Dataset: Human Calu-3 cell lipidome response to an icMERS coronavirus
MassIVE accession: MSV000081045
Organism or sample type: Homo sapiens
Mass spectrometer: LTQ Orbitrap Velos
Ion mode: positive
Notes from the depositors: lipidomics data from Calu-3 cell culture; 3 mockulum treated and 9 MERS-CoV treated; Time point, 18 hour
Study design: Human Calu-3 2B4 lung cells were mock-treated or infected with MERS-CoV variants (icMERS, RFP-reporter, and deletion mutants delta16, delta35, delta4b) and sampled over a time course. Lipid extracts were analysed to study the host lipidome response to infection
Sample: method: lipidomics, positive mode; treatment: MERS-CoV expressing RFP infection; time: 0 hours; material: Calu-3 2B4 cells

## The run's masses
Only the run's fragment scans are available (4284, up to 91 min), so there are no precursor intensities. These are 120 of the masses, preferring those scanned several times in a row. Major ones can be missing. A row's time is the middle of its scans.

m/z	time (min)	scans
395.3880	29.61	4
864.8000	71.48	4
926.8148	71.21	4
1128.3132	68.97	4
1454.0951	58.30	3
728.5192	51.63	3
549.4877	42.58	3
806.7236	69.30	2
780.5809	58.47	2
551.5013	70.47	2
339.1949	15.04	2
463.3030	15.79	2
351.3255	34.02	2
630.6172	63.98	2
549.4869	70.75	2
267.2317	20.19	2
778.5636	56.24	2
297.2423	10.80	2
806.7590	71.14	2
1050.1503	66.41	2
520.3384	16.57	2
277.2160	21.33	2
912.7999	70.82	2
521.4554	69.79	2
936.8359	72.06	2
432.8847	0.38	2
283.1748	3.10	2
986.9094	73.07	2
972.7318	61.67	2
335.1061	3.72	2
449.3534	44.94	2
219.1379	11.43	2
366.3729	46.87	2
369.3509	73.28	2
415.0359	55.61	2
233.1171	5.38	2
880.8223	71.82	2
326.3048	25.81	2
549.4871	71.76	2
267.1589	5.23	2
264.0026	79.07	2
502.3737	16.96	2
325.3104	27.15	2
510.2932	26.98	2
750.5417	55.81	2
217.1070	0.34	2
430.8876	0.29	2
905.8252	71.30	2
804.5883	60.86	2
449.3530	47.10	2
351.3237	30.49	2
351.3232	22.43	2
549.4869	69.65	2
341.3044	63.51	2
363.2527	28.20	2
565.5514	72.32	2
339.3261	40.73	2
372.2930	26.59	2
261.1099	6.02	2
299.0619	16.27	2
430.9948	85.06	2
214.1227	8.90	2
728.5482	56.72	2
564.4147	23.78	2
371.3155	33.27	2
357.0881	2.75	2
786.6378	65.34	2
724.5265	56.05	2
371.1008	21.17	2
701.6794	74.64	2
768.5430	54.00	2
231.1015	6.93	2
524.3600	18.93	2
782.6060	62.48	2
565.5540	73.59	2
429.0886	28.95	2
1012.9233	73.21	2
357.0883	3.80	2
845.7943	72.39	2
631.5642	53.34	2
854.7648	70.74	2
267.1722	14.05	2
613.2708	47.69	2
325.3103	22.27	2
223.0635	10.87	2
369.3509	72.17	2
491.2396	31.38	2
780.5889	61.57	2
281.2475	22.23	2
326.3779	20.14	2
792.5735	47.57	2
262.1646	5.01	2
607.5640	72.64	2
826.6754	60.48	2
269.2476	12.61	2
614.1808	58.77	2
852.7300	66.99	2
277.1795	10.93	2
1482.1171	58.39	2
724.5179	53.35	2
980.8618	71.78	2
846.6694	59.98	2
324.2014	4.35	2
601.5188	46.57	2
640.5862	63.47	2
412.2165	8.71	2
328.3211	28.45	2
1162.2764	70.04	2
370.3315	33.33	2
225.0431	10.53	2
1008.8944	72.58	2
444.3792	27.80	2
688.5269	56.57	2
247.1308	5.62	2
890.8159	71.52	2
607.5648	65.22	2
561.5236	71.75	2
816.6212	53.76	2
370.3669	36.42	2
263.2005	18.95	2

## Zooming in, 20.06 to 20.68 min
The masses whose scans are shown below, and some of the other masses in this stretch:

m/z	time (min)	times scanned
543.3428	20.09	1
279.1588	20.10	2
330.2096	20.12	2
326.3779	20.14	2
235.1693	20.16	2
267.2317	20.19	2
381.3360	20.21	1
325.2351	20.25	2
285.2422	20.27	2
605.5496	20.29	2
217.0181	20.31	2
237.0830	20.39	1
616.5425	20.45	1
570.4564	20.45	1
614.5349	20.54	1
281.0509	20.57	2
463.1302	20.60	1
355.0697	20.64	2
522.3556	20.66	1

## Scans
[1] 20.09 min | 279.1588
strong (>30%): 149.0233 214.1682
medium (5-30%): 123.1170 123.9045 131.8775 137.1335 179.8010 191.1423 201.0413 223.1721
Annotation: Likely formula C16H22O4 ([M+H]+, ion C16H23O4+).

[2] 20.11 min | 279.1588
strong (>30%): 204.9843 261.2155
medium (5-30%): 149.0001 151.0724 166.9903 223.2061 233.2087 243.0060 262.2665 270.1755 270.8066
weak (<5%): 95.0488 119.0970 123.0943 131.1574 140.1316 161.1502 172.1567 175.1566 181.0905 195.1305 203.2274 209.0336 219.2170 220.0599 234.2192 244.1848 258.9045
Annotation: Ion formula C16H23O4+; adduct and structure open. A better scan would help confirm this. Some main peaks are unassigned, so the spectrum may be mixed.

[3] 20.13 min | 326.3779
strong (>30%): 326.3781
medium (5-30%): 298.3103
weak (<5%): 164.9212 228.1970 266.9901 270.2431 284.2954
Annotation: Best ion formula, uncertain: C22H48N+. A better scan would help confirm this.

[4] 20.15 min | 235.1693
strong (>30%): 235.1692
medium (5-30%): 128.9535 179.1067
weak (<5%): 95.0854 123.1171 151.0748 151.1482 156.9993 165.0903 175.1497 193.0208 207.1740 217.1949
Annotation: Likely formula C15H22O2 ([M+H]+, ion C15H23O2+).

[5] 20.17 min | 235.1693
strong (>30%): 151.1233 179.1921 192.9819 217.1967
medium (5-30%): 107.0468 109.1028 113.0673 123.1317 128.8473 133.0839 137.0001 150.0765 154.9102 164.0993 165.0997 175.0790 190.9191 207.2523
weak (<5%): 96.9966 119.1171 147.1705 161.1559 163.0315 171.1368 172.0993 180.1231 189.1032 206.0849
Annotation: Best ion formula, uncertain: C15H23O2+. A better scan would help confirm this. Some main peaks are unassigned, so the spectrum may be mixed.

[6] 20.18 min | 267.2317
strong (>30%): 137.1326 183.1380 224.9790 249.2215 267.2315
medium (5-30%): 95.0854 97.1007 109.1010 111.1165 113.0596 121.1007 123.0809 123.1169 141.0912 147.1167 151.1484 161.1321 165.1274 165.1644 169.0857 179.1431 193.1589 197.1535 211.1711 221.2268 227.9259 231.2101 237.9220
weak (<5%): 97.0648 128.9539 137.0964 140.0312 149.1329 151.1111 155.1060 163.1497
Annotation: Likely formula C17H30O2 ([M+H]+, ion C17H31O2+). (p = 0.73).
Candidates for C17H30O2 [M+H]+, with the chance of each: 0.22 4-dodecyl-2-methyl-2H-furan-5-one, CCCCCCCCCCCCC1=CC(C)OC1=O; 0.07 Capensifuranone, CCCC(C)CC(C)CC(C)C1OC(=O)C(C)=C1C; 0.06 2-heptyl-4-hexyl-2H-furan-5-one, CCCCCCCC1C=C(CCCCCC)C(=O)O1; 0.65 none of these
Assigned peaks: 267.2315 precursor; 249.2215 C17H29O+ loss of H2O; 231.2101 C17H27+ loss of 2 H2O; 221.2268 C16H29+ loss of CH2O2; 197.1535 C12H21O2+ loss of C5H10; 193.1589 C13H21O+ loss of C4H10O; 183.1380 C11H19O2+ loss of C6H12; 179.1431 C12H19O+ loss of C5H12O; 165.1644 C12H21+ loss of C5H10O2; 165.1274 C11H17O+ loss of C6H14O; 155.1060 C9H15O2+ loss of C8H16; 151.1484 C11H19+ loss of C6H12O2; 151.1111 C10H15O+ loss of C7H16O; 149.1329 C11H17+ loss of C6H14O2; 141.0912 C8H13O2+ loss of C9H18; 137.1326 C10H17+ loss of C7H14O2; 137.0964 C9H13O+ loss of C8H18O; 123.1169 C9H15+ loss of C8H16O2; 123.0809 C8H11O+ loss of C9H20O; 121.1007 C9H13+ loss of C8H18O2; 113.0596 C6H9O2+ loss of C11H22; 111.1165 C8H15+ loss of C9H16O2; 109.1010 C8H13+ loss of C9H18O2; 97.1007 C7H13+ loss of C10H18O2; 95.0854 C7H11+ loss of C10H20O2

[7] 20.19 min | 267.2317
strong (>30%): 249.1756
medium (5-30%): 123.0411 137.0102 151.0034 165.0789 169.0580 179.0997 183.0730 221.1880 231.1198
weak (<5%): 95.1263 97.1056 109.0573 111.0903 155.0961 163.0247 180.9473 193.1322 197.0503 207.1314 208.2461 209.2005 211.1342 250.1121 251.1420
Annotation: Ion formula C17H31O2+; adduct and structure open. A better scan would help confirm this. Some main peaks are unassigned, so the spectrum may be mixed.

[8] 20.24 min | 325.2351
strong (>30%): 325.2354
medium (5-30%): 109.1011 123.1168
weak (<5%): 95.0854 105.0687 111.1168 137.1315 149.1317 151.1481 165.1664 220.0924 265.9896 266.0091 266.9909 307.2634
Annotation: Fragments with one fitting formula: 123.1168 C9H15+, 111.1168 C8H15+, 109.1011 C8H13+, 95.0854 C7H11+.

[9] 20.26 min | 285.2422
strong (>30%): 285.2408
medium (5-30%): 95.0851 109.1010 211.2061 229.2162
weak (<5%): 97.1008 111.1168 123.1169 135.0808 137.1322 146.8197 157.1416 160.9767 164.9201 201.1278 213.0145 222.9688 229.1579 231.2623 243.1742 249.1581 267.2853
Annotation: Tentatively the lipid MG 14:0 (C17H34O4, [M+H-H2O]+). (p = 0.56).
Assigned peaks: 285.2408 precursor; 229.2162 C14H29O2+ loss of C3H4O; 211.2061 C14H27O+ loss of C3H6O2; 137.1322 C10H17+ loss of C7H16O3; 135.0808 C9H11O+; 123.1169 C9H15+ loss of C8H18O3; 111.1168 C8H15+ loss of C9H18O3; 109.1010 C8H13+ loss of C9H20O3; 97.1008 C7H13+ loss of C10H20O3; 95.0851 C7H11+ loss of C10H22O3

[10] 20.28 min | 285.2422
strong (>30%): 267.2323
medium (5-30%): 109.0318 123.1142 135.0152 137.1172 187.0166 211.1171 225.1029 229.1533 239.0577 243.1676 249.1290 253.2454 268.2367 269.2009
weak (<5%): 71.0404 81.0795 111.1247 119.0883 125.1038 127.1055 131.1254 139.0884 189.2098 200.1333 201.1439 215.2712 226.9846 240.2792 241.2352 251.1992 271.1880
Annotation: Likely formula C17H32O3 ([M+H]+, ion C17H33O3+). (p = 0.79).
Candidates for C17H32O3 [M+H]+, with the chance of each: 0.05 4-oxoheptadecanoic acid, CCCCCCCCCCCCCC(=O)CCC(=O)O; 0.04 Muricatacin, CCCCCCCCCCCCC(O)C1CCC(=O)O1; 0.03 9-Keto heptadecylic acid, CCCCCCCCC(=O)CCCCCCCC(=O)O; 0.88 none of these
Assigned peaks: 267.2323 C17H31O2+ loss of H2O

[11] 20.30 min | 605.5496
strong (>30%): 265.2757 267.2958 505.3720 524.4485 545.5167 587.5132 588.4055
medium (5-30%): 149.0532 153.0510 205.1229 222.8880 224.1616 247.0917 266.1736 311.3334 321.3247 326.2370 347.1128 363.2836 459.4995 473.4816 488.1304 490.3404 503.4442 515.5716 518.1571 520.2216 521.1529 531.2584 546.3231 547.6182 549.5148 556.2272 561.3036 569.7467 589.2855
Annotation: Ion formula C39H73O4+; adduct and structure open. A better scan would help confirm this.

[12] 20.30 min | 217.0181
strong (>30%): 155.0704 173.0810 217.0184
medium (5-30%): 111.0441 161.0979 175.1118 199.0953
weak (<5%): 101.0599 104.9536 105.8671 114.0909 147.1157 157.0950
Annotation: Fragments with one fitting formula: 111.0441 C6H7O2+.

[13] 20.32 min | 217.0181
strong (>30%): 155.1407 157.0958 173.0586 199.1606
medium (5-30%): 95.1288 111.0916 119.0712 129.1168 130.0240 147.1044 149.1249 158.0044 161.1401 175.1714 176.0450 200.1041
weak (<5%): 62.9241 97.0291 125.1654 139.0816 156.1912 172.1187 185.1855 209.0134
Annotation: Unknown.

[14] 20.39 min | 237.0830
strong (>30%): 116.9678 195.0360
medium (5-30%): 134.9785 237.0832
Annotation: Reads as inorganic or metal-containing ion. (p = 0.93)

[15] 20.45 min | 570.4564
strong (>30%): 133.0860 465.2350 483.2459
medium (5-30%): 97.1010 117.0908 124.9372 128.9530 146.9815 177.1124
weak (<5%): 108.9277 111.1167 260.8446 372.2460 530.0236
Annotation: Best ion formula, uncertain: C29H64NO9+. This spectrum alone may not be enough to confirm it. Some main peaks are unassigned, so the spectrum may be mixed.

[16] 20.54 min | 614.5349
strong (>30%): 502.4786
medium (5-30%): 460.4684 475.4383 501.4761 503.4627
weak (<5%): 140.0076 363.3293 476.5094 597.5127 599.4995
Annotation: Reads as inorganic or metal-containing ion. A better scan would help confirm this. (p = 0.78)

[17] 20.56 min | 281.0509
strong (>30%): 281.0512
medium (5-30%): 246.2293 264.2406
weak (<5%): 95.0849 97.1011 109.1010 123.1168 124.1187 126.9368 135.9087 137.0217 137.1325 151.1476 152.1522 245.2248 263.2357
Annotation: Not annotated.

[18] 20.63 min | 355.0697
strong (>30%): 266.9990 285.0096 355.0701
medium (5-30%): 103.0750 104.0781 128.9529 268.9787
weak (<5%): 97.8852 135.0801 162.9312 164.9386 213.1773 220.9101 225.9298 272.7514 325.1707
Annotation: Reads as siloxane background ion. (p = 0.95)

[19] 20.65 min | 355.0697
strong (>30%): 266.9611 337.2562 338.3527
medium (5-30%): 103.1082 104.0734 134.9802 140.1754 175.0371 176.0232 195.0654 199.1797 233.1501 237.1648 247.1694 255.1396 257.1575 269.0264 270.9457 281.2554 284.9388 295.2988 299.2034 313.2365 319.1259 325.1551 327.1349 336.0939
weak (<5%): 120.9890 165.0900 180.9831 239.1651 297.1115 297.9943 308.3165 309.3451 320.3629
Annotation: Reads as inorganic or metal-containing ion. A better scan would help confirm this. (p = 0.78)

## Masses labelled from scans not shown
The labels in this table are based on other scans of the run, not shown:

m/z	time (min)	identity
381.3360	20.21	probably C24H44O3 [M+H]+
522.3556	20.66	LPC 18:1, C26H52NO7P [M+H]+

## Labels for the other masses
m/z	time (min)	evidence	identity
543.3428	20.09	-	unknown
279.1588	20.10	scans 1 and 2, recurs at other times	probably C16H22O4 [M+H]+ (perhaps background, or a peak's tail)
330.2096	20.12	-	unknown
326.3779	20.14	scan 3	tentatively C22H48N+
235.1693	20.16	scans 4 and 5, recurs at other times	probably C15H22O2 [M+H]+ (perhaps background, or a peak's tail)
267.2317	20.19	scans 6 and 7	probably C17H30O2 [M+H]+
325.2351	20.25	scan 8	unknown
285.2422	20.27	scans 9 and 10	tentatively MG 14:0, C17H34O4 [M+H-H2O]+
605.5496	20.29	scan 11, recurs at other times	probably C39H73O4+ (perhaps background, or a peak's tail)
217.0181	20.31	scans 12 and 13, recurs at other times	unknown (perhaps background, or a peak's tail)
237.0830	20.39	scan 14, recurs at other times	probably an inorganic or metal-containing ion (perhaps background, or a peak's tail)
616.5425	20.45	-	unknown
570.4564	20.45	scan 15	tentatively C29H64NO9+ (the spectrum may be mixed)
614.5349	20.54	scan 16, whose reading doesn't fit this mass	unknown
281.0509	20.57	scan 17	unknown
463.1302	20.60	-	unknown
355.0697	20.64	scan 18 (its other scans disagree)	probably a siloxane background ion